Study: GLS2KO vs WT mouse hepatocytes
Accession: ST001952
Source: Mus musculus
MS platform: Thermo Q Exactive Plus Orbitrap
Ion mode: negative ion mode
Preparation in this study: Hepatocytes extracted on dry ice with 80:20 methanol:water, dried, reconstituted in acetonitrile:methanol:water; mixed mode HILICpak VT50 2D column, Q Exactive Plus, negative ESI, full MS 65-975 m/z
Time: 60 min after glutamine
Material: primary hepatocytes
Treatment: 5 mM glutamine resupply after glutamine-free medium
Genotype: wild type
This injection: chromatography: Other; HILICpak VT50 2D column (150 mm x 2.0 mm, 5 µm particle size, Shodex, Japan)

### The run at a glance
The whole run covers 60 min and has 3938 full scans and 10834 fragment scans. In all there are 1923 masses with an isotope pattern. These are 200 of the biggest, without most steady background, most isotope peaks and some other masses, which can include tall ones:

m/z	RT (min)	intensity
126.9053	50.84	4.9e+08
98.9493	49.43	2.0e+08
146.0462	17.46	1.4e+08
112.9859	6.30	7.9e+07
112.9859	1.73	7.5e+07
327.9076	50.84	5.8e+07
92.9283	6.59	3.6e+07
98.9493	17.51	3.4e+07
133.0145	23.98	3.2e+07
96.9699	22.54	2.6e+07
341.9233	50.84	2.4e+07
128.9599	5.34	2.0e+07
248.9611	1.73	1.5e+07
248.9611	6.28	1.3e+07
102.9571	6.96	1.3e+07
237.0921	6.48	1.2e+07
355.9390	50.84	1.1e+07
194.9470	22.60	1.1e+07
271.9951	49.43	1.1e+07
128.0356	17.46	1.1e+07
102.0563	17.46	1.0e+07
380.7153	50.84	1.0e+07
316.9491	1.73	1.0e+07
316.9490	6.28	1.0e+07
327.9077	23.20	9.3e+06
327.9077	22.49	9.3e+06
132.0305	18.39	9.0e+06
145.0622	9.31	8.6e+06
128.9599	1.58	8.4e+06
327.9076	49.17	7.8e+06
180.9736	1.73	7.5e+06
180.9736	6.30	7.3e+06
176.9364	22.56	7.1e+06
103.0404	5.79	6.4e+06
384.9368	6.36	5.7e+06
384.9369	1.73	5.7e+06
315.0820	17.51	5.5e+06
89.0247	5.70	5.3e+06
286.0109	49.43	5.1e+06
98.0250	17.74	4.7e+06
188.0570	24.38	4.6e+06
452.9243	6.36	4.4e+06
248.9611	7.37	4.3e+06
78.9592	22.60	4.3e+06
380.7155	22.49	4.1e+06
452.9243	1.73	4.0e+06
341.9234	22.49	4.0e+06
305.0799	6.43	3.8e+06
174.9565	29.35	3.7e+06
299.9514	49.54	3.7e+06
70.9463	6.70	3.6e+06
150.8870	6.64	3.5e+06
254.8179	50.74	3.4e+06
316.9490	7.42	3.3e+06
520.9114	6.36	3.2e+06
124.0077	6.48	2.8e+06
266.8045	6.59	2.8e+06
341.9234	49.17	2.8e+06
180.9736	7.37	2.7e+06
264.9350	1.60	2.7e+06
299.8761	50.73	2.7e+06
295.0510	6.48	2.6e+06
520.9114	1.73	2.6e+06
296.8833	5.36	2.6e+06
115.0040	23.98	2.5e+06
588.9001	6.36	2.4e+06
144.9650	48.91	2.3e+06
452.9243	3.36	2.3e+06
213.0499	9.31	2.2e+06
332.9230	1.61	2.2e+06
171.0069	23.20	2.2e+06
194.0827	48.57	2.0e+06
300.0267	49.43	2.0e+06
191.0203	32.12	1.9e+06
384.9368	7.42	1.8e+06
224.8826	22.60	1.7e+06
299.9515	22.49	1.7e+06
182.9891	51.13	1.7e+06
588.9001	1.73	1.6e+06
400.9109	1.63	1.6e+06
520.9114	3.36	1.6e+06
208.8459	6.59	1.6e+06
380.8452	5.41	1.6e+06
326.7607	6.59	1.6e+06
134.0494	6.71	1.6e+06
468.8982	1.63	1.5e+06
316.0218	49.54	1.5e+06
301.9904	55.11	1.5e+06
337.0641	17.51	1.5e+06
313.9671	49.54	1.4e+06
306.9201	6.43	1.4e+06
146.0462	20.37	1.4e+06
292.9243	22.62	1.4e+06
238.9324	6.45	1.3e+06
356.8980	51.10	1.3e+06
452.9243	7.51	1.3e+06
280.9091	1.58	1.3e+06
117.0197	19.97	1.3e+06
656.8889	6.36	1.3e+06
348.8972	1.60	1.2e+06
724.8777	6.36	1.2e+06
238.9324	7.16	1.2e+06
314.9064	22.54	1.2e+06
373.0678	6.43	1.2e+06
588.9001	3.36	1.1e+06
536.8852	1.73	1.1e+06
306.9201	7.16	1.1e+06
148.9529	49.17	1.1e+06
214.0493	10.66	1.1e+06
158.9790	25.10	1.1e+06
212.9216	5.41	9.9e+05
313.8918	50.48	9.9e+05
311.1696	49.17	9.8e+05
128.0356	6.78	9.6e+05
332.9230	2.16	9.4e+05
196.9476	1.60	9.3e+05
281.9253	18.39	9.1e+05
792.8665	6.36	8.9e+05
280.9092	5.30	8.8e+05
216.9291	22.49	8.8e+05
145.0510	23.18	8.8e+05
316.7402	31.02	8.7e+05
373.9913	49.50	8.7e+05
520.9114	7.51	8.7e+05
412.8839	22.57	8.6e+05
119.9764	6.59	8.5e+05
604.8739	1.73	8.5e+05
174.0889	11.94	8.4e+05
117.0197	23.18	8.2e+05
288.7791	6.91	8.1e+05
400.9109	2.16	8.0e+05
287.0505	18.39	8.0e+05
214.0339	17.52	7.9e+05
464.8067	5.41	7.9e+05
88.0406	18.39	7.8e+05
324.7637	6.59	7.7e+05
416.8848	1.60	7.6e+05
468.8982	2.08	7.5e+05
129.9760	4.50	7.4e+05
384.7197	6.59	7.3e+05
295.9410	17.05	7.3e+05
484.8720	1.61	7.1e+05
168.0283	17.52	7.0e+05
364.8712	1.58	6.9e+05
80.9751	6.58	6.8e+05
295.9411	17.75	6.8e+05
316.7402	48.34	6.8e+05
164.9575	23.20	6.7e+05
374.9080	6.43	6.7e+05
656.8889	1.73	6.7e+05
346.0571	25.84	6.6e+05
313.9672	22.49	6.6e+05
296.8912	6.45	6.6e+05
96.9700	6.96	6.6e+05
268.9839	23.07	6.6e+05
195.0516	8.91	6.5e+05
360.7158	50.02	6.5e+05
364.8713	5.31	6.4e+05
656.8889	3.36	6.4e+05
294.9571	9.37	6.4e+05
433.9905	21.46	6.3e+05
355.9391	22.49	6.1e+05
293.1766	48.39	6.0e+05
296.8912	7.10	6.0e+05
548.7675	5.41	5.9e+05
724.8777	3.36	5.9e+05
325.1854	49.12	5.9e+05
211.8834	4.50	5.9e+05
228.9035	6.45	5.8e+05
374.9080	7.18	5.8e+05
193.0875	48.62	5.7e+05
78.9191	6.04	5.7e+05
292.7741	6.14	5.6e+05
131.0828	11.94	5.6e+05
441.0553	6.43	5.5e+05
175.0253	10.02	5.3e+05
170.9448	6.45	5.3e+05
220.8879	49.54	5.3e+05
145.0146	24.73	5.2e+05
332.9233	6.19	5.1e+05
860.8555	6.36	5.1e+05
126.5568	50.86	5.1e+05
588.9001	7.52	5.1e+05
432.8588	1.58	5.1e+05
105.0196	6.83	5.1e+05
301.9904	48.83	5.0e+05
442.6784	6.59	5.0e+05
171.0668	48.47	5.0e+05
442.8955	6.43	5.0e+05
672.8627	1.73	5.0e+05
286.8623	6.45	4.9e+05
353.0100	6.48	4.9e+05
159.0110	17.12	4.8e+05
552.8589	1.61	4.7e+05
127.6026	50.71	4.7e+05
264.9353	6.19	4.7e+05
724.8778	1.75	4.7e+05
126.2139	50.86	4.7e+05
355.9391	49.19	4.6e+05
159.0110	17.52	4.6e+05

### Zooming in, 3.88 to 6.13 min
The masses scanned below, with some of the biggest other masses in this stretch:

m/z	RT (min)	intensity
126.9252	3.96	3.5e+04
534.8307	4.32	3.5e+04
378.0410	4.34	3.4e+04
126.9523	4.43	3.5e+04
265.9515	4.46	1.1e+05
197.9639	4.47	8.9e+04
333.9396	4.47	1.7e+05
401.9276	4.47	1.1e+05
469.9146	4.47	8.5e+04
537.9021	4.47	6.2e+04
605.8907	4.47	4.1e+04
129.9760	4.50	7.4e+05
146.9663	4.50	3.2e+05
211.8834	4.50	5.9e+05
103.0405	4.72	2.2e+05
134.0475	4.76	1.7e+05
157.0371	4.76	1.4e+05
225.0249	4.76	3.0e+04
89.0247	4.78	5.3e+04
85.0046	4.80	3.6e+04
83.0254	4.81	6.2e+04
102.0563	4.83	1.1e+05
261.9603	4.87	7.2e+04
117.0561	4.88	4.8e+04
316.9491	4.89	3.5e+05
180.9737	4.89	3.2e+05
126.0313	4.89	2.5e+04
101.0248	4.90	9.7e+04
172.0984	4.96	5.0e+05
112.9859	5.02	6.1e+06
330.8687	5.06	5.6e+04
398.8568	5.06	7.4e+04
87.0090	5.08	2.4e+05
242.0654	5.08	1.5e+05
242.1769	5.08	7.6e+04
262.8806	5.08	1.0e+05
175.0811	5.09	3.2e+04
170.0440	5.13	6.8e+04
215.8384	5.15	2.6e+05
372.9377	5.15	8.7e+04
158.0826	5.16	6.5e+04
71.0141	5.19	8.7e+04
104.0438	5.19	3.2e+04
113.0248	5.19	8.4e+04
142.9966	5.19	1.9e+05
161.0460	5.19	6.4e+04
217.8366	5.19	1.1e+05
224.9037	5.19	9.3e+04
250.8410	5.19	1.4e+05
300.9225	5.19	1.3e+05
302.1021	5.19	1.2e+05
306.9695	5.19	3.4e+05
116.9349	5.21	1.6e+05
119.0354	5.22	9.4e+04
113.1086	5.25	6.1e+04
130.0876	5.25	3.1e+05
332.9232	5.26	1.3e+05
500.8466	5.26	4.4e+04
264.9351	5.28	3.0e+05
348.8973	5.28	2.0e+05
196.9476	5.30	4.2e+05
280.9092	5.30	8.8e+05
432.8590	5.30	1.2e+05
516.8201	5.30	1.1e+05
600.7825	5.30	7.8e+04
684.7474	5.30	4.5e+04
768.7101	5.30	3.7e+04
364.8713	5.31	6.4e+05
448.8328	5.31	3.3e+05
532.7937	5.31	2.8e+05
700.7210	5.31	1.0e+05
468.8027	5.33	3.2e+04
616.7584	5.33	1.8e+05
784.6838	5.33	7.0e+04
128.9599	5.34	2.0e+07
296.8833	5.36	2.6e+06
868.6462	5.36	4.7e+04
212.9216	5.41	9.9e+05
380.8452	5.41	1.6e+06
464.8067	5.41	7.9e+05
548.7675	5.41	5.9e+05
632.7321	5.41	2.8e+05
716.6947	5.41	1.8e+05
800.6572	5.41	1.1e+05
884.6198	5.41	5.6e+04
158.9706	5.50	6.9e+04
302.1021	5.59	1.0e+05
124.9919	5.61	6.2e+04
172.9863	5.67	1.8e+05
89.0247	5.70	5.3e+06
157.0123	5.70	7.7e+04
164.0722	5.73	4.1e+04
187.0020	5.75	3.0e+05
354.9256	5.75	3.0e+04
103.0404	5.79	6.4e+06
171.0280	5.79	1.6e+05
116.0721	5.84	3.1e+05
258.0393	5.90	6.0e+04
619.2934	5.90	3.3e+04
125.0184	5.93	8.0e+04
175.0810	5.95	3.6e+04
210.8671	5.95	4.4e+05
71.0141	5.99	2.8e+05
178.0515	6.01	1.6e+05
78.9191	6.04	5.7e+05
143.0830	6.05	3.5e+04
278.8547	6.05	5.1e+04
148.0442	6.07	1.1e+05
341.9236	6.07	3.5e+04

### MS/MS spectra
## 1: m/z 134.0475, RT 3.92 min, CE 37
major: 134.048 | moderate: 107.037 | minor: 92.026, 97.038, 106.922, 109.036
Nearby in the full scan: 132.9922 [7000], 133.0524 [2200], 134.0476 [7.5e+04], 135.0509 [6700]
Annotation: Likely Adenine, Nc1nc[nH]c2ncnc1-2 (C5H5N5, [M-H]-). Estimated probability 0.76.
Annotated peaks: m/z 134.048 C5H4N5- (precursor); m/z 107.037 C4H3N4-; m/z 92.026 C4H2N3-
Chance of each structure for C5H5N5 [M-H]-: 76% Adenine, Nc1nc[nH]c2ncnc1-2; 4% 1H-Pyrazolo[3,4-d]pyrimidin-4-amine, Nc1ncnc2[nH]ncc12; 3% 1,6-dihydroimidazo[4,5-e][1,2,4]triazepine, C1=NNC=Nc2nc[nH]c21; 17% none of these

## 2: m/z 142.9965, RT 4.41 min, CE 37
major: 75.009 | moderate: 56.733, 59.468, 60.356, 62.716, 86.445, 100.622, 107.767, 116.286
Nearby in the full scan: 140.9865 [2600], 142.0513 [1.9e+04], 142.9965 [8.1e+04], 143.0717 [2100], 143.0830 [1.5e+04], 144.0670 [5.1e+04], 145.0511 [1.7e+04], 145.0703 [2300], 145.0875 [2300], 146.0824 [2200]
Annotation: Tentative composition C3H4NaO5-. This ion alone may not settle the call. Much of the strong signal is not assigned to this ion.

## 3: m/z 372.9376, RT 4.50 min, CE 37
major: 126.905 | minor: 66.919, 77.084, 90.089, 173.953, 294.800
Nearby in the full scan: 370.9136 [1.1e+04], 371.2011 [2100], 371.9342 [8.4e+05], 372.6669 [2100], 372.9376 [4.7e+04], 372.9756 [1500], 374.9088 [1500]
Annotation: Likely inorganic or metal-containing ion. Estimated probability 0.65.

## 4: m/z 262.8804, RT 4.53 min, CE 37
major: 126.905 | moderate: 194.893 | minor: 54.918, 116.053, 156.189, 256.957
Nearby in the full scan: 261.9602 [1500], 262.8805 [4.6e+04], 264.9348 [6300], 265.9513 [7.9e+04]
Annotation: Likely inorganic or metal-containing ion. Estimated probability 0.65.

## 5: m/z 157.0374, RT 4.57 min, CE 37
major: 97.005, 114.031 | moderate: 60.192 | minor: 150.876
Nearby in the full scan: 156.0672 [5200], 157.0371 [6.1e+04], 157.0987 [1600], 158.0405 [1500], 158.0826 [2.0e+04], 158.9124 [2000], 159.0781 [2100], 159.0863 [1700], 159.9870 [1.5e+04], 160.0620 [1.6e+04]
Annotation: Allantoin, NC(=O)NC1N=C(O)N=C1O; C4H6N4O3, [M-H]-. No standard was run. Estimated probability 0.95. Likely class: Azoles.
Annotated peaks: m/z 114.031 C3H4N3O2-; m/z 97.005 C3HN2O2-
Chance of each structure for C4H6N4O3 [M-H]-: 95% Allantoin, NC(=O)NC1N=C(O)N=C1O; 5% none of these

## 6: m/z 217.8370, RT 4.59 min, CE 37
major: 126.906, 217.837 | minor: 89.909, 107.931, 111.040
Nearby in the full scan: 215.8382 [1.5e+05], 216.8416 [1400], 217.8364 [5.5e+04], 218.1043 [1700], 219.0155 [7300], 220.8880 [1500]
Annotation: Likely inorganic or metal-containing ion. Estimated probability 0.65.

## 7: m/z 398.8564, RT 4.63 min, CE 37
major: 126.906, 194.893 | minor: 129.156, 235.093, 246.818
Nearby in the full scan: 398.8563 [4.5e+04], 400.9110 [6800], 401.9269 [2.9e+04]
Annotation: Likely inorganic or metal-containing ion. Estimated probability 0.65.

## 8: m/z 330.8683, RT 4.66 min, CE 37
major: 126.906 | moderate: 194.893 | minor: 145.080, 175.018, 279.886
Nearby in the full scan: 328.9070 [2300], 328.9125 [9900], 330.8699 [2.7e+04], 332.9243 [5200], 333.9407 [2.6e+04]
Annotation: Likely inorganic or metal-containing ion. Estimated probability 0.65.

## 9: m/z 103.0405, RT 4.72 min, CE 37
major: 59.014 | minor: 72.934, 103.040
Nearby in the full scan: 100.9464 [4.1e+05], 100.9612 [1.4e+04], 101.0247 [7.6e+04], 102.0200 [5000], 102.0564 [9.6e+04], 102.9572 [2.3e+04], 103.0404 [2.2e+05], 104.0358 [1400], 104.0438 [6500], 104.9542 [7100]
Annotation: Ion formula C4H7O3-; adduct and structure open. A better scan would help confirm this. Estimated probability 0.98.
Annotated peaks: m/z 103.040 C4H7O3- (precursor); m/z 59.014 C2H3O2-

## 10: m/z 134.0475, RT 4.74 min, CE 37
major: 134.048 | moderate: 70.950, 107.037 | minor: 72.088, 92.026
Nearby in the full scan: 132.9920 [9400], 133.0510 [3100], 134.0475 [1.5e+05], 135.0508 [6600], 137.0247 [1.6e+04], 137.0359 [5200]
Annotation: Likely Adenine, Nc1nc[nH]c2ncnc1-2 (C5H5N5, [M-H]-). Estimated probability 0.90.
Annotated peaks: m/z 134.048 C5H4N5- (precursor); m/z 107.037 C4H3N4-; m/z 92.026 C4H2N3-
Chance of each structure for C5H5N5 [M-H]-: 90% Adenine, Nc1nc[nH]c2ncnc1-2; 10% none of these

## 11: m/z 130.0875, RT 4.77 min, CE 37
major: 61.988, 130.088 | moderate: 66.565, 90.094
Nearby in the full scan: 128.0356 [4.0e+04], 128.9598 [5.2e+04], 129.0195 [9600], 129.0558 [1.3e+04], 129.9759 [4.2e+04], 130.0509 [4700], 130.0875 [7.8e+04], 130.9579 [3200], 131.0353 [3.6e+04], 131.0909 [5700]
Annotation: Tentative composition C6H12NO2-. A better scan would help confirm this. Much of the strong signal is not assigned to this ion.

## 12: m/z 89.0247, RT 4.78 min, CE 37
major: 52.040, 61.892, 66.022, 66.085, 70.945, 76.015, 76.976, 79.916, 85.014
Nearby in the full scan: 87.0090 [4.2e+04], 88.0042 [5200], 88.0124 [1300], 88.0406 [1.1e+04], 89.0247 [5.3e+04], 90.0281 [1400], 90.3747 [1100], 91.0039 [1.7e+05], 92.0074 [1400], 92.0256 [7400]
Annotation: Tentative composition C3H5O3-. Much of the strong signal is not assigned to this ion.

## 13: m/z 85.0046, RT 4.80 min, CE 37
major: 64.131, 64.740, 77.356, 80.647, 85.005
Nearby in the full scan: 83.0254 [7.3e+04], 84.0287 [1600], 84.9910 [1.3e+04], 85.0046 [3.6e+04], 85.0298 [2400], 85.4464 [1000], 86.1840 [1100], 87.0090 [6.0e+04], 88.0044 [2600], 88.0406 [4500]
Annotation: Ion formula C2HN2O2-; adduct and structure open. A better scan would help confirm this. Much of the strong signal is not assigned to this ion.

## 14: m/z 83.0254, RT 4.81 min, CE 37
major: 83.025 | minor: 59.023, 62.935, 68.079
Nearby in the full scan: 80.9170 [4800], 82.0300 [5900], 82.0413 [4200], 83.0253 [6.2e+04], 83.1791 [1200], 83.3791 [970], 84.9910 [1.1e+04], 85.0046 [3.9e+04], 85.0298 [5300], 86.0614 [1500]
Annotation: Tentative composition C3H3N2O-.

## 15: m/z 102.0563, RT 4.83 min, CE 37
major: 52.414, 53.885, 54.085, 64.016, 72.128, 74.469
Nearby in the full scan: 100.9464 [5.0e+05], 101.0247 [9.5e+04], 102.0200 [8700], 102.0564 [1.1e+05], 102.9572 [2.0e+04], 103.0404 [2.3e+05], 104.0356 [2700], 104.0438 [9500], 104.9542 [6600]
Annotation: Ion formula C4H8NO2-; adduct and structure open. A better scan would help confirm this. Much of the strong signal is not assigned to this ion.

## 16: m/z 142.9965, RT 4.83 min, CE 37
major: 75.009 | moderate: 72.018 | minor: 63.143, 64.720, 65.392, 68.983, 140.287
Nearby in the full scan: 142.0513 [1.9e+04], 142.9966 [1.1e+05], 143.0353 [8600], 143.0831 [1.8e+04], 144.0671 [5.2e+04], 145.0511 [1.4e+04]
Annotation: Tentative composition C3H4NaO5-. This ion alone may not settle the call. Estimated probability 0.62.
Annotated peaks: m/z 75.009 C2H3O3-

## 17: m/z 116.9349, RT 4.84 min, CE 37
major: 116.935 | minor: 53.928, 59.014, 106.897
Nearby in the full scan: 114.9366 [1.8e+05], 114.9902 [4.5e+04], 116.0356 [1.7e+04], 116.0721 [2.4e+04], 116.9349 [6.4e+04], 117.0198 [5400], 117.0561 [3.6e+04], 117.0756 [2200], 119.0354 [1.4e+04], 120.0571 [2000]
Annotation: Tentative composition C3H2Br-.

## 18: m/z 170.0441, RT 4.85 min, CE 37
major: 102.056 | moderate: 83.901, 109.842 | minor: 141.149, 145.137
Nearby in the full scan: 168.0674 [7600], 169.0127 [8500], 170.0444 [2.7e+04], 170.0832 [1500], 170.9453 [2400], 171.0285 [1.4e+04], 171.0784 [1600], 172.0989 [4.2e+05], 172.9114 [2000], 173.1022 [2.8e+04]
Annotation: Tentative composition C5H9NNaO4-. This ion alone may not settle the call. Estimated probability 0.72.
Annotated peaks: m/z 102.056 C4H8NO2-

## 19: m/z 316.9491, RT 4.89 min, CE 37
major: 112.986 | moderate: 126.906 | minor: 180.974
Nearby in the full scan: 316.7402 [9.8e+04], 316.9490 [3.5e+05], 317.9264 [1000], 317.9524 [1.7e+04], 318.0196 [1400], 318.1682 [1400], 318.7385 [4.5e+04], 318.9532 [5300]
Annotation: Reads as salt cluster ion (C5HO6F6Na2-). Estimated probability 0.89.

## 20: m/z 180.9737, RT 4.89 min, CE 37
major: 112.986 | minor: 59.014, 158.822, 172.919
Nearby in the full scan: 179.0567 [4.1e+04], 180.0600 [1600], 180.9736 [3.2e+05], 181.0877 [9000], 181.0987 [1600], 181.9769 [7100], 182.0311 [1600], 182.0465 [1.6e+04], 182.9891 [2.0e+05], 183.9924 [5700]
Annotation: Likely inorganic or metal-containing ion. Estimated probability 0.65.

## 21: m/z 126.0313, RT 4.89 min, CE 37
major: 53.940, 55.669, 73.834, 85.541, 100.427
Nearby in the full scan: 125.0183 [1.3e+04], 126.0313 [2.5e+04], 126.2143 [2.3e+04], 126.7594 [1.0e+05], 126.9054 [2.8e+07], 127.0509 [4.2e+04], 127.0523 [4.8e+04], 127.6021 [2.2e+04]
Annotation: Tentative composition C4H4N3O2-. This ion alone may not settle the call. Much of the strong signal is not assigned to this ion. The spectrum may be mixed.

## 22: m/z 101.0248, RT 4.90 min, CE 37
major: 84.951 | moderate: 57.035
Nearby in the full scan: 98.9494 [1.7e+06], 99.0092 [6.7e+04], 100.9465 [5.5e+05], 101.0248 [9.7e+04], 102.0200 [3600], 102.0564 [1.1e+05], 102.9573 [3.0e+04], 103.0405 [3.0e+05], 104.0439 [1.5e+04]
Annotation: Likely formula C4H6O3 ([M-H]-, ion C4H5O3-). The spectrum may be mixed.

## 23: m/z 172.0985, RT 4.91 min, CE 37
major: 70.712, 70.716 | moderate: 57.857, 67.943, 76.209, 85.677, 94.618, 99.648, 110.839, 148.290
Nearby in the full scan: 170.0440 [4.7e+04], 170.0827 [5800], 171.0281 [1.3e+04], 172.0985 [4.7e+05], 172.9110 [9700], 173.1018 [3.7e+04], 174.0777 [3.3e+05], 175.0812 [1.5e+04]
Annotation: Ion formula C8H14NO3-; adduct and structure open. A better scan would help confirm this. Much of the strong signal is not assigned to this ion.

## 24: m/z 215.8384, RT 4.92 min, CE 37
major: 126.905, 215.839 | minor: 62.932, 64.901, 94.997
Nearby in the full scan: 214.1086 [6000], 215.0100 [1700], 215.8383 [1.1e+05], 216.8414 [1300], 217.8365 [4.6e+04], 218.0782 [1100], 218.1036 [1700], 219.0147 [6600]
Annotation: Likely inorganic or metal-containing ion. Estimated probability 0.65.

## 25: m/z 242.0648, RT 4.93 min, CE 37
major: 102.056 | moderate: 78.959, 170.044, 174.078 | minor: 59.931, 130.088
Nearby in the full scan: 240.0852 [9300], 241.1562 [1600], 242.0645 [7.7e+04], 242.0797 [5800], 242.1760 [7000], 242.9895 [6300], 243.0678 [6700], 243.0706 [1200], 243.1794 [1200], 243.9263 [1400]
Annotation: Likely formula C7H13NO4 ([M-H+HCOONa]-, ion C8H13NNaO6-). Estimated probability 0.89. Likely class: Carboxylic acids and derivatives. This ion alone may not settle the call.
Annotated peaks: m/z 174.078 C7H12NO4-; m/z 170.044 C5H9NNaO4-; m/z 130.088 C6H12NO2-; m/z 102.056 C4H8NO2-

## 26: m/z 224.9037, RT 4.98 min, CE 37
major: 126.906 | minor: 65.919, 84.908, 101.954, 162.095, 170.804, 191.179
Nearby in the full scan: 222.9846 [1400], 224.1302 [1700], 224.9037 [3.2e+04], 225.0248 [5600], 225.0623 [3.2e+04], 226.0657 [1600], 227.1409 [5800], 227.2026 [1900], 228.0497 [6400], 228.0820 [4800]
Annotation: Likely inorganic or metal-containing ion. Estimated probability 0.65. The spectrum may be mixed.

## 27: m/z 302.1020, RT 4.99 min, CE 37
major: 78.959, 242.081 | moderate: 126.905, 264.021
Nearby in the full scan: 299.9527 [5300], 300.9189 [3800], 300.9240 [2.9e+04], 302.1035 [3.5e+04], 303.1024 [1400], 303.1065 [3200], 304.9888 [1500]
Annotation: Tentative composition C9H21NO8P-. Estimated probability 0.88.
Annotated peaks: m/z 242.081 C7H17NO6P-; m/z 78.959 O3P-

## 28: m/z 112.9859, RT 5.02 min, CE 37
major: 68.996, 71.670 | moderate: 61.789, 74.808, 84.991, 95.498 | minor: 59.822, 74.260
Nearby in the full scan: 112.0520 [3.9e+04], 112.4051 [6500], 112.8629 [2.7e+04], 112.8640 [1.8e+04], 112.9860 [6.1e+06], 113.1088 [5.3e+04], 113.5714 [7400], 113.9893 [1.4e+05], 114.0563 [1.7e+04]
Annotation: Ion formula C2F3O2-; adduct and structure open. May be an in-source fragment. Estimated probability 0.97.
Annotated peaks: m/z 84.991 CF3O-; m/z 68.996 CF3-

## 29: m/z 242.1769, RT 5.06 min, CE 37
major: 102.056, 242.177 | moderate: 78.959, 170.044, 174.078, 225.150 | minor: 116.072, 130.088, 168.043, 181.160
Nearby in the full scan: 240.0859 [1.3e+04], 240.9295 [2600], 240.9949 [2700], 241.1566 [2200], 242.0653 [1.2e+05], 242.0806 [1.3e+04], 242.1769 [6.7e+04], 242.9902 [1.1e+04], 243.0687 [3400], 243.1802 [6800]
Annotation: Likely formula C13H25NO3 ([M-H]-, ion C13H24NO3-). Estimated probability 0.93.
Annotated peaks: m/z 242.177 C13H24NO3- (precursor); m/z 225.150 C13H21O3-; m/z 181.160 C12H21O-; m/z 130.088 C6H12NO2-; m/z 116.072 C5H10NO2-; m/z 102.056 C4H8NO2-

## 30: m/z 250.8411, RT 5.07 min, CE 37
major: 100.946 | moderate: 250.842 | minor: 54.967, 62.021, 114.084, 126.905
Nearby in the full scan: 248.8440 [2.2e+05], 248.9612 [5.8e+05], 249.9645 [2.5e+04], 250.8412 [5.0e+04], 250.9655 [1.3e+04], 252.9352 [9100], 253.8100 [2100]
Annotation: Likely inorganic or metal-containing ion. Estimated probability 0.65.

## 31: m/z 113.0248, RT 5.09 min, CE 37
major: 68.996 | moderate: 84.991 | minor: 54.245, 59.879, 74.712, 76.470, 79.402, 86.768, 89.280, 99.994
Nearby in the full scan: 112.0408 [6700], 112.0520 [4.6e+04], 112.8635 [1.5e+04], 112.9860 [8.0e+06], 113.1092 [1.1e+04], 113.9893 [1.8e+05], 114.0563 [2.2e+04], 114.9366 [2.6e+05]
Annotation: Ion formula C5H5O3-; adduct and structure open. A better scan would help confirm this. Much of the strong signal is not assigned to this ion. The spectrum may be mixed.

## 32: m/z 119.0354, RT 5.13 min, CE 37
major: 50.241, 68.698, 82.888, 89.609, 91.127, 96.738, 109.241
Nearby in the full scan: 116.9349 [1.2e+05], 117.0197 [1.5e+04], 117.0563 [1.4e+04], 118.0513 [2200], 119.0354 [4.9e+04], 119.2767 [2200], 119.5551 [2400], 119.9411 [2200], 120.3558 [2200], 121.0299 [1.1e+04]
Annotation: Ion formula C4H7O4-; adduct and structure open. A better scan would help confirm this. Much of the strong signal is not assigned to this ion.

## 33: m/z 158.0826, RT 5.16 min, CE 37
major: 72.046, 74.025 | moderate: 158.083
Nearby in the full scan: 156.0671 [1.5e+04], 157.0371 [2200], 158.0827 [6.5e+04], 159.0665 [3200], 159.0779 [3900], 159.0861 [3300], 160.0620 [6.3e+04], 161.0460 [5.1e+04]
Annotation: Likely formula C7H13NO3 ([M-H]-, ion C7H12NO3-). A better scan would help confirm this. Estimated probability 0.78.
Annotated peaks: m/z 158.083 C7H12NO3- (precursor); m/z 74.025 C2H4NO2-; m/z 72.046 C3H6NO-

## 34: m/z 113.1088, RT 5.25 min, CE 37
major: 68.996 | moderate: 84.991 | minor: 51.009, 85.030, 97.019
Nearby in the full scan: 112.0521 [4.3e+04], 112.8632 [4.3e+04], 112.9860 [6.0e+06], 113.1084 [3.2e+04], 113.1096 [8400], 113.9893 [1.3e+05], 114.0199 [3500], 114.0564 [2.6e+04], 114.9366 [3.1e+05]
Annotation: Tentative composition C6H13N2-. Much of the strong signal is not assigned to this ion. The spectrum may be mixed.

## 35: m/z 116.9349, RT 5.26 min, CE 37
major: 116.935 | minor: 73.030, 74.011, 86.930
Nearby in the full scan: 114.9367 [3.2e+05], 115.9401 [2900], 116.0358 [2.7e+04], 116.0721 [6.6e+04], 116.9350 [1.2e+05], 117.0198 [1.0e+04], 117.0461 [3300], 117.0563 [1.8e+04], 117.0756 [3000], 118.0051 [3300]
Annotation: Tentative composition C3H2Br-.

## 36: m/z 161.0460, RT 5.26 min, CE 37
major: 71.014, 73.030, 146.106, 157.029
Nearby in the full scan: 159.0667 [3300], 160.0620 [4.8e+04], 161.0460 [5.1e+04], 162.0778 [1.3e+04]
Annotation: Ion formula C6H9O5-; adduct and structure open. Estimated probability 1.00.
Annotated peaks: m/z 73.030 C3H5O2-; m/z 71.014 C3H3O2-

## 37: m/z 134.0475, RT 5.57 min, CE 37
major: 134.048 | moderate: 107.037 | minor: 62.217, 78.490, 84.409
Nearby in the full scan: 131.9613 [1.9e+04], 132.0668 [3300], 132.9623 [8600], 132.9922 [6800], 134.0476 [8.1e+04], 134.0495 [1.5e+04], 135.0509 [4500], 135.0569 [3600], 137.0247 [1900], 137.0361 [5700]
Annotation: Likely formula C5H5N5 ([M-H]-, ion C5H4N5-). A better scan would help confirm this. Estimated probability 0.92.
Annotated peaks: m/z 134.048 C5H4N5- (precursor); m/z 107.037 C4H3N4-
Chance of each structure for C5H5N5 [M-H]-: 46% Adenine, Nc1nc[nH]c2ncnc1-2; 12% 1H-Pyrazolo[3,4-d]pyrimidin-4-amine, Nc1ncnc2[nH]ncc12; 42% none of these

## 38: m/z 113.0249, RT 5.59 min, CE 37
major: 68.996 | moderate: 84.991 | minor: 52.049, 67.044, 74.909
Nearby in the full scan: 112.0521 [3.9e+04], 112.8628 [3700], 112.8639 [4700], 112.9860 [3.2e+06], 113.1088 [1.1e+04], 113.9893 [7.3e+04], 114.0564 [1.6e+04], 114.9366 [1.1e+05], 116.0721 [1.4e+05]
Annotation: Likely formula C5H6O3 ([M-H]-, ion C5H5O3-). Much of the strong signal is not assigned to this ion. The spectrum may be mixed.

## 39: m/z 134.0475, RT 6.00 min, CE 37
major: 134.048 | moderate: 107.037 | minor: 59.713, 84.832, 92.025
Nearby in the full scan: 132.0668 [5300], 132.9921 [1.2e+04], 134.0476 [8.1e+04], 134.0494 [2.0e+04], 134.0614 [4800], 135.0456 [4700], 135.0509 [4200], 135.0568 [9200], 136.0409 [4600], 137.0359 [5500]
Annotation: Ion formula C5H4N5-; adduct and structure open. Estimated probability 1.00.
Annotated peaks: m/z 134.048 C5H4N5- (precursor); m/z 107.037 C4H3N4-; m/z 92.025 C4H2N3-

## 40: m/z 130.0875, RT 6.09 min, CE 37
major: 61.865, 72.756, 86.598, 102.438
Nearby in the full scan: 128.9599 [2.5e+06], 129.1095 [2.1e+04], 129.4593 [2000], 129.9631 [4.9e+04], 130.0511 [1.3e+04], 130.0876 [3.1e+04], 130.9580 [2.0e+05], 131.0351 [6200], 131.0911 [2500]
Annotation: Ion formula C6H12NO2-; adduct and structure open. A better scan would help confirm this. Much of the strong signal is not assigned to this ion. The spectrum may be mixed.

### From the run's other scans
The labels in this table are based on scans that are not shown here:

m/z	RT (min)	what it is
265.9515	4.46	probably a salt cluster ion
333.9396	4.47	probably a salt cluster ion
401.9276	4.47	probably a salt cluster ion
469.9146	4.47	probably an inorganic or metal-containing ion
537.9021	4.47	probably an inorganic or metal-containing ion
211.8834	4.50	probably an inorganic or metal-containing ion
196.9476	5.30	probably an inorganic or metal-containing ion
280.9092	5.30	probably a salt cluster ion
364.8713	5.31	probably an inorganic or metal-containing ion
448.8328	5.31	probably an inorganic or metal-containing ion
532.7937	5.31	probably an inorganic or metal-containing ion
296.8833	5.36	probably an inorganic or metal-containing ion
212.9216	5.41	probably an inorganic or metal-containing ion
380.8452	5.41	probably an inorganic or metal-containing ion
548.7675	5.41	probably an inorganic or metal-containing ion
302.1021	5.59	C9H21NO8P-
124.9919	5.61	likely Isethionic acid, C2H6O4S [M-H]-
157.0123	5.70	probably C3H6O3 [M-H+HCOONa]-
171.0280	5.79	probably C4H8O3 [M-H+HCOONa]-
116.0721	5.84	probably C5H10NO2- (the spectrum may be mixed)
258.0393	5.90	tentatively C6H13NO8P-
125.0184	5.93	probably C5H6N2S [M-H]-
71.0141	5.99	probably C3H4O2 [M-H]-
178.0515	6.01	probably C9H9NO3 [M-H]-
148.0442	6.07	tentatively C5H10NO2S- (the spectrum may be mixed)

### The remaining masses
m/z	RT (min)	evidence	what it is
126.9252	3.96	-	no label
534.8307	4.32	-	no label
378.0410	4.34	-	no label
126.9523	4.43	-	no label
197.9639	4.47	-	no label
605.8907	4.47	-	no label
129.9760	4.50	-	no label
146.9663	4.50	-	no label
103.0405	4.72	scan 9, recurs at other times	probably C4H7O3- (perhaps background, or a peak's tail)
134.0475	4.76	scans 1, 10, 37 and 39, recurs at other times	likely Adenine, C5H5N5 [M-H]- (perhaps background, or a peak's tail)
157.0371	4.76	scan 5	Allantoin, C4H6N4O3 [M-H]-
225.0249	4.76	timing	probably [M-H+HCOONa]- of the molecule that gives 157.0371 (Allantoin)
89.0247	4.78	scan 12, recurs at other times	tentatively C3H5O3- (the spectrum may be mixed) (perhaps background, or a peak's tail)
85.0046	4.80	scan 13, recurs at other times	probably C2HN2O2- (the spectrum may be mixed) (perhaps background, or a peak's tail)
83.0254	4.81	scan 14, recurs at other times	tentatively C3H3N2O- (perhaps background, or a peak's tail)
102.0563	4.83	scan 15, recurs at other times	probably C4H8NO2- (the spectrum may be mixed) (perhaps background, or a peak's tail)
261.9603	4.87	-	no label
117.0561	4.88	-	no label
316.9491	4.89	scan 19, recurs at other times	probably a salt cluster ion (perhaps background, or a peak's tail)
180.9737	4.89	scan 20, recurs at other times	probably an inorganic or metal-containing ion (perhaps background, or a peak's tail)
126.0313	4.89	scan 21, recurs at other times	tentatively C4H4N3O2- (the spectrum may be mixed) (perhaps background, or a peak's tail)
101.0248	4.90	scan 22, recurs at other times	probably C4H6O3 [M-H]- (the spectrum may be mixed) (perhaps background, or a peak's tail)
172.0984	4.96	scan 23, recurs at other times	probably C8H14NO3- (the spectrum may be mixed) (perhaps background, or a peak's tail)
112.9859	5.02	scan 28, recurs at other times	C2F3O2- (perhaps background, or a peak's tail)
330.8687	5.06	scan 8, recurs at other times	probably an inorganic or metal-containing ion (perhaps background, or a peak's tail)
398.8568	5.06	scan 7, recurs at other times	probably an inorganic or metal-containing ion (perhaps background, or a peak's tail)
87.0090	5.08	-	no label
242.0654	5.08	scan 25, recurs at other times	probably C7H13NO4 [M-H+HCOONa]- (perhaps background, or a peak's tail)
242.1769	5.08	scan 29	probably C13H25NO3 [M-H]-
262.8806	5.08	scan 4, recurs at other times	probably an inorganic or metal-containing ion (perhaps background, or a peak's tail)
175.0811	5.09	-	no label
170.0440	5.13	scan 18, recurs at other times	tentatively C5H9NNaO4- (perhaps background, or a peak's tail)
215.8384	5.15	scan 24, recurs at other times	probably an inorganic or metal-containing ion (perhaps background, or a peak's tail)
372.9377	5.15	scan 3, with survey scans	probably an isotope peak of 371.9343
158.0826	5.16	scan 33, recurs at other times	probably C7H13NO3 [M-H]- (perhaps background, or a peak's tail)
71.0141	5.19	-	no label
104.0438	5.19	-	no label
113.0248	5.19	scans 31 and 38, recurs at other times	probably C5H6O3 [M-H]- (the spectrum may be mixed) (perhaps background, or a peak's tail)
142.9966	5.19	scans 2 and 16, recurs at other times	tentatively C3H4NaO5- (the spectrum may be mixed) (perhaps background, or a peak's tail)
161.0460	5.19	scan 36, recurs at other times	C6H9O5- (perhaps background, or a peak's tail)
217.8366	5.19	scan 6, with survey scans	probably an isotope peak of 215.8384
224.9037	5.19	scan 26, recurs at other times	probably an inorganic or metal-containing ion (perhaps background, or a peak's tail)
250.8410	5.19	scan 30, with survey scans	probably an isotope peak of 248.8440
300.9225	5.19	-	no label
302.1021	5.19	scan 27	tentatively C9H21NO8P-
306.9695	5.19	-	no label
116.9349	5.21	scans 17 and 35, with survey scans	probably an isotope peak of 114.9366, and not the ion that its scan alone suggests
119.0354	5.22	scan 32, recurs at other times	probably C4H7O4- (the spectrum may be mixed) (perhaps background, or a peak's tail)
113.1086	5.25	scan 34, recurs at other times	tentatively C6H13N2- (the spectrum may be mixed) (perhaps background, or a peak's tail)
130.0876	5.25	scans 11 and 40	tentatively C6H12NO2- (the spectrum may be mixed)
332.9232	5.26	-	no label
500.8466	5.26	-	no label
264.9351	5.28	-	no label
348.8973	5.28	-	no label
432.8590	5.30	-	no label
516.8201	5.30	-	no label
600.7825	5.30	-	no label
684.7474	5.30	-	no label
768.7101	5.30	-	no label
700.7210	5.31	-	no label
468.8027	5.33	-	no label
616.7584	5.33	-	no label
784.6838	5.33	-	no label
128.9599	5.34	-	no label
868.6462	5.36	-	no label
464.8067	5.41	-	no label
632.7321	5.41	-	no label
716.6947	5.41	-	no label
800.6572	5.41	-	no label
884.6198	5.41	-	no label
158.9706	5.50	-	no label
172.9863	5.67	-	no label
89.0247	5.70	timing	probably [M-H]- of the molecule that gives 157.0123 (C3H6O3)
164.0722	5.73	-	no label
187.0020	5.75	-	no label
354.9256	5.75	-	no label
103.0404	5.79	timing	probably [M-H]- of the molecule that gives 171.0280 (C4H8O3)
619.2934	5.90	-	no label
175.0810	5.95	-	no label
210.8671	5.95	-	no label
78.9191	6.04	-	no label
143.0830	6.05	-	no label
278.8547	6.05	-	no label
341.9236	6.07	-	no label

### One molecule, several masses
- At 4.76 min, 2 masses probably come from one molecule, Allantoin (C4H6N4O3): 157.0371 [M-H]- and 225.0249 [M-H+HCOONa]-.
- At 5.70 min, 2 masses probably come from one molecule, C3H6O3: 157.0123 [M-H+HCOONa]- and 89.0247 [M-H]-.
- At 5.79 min, 2 masses probably come from one molecule, C4H8O3: 171.0280 [M-H+HCOONa]- and 103.0404 [M-H]-.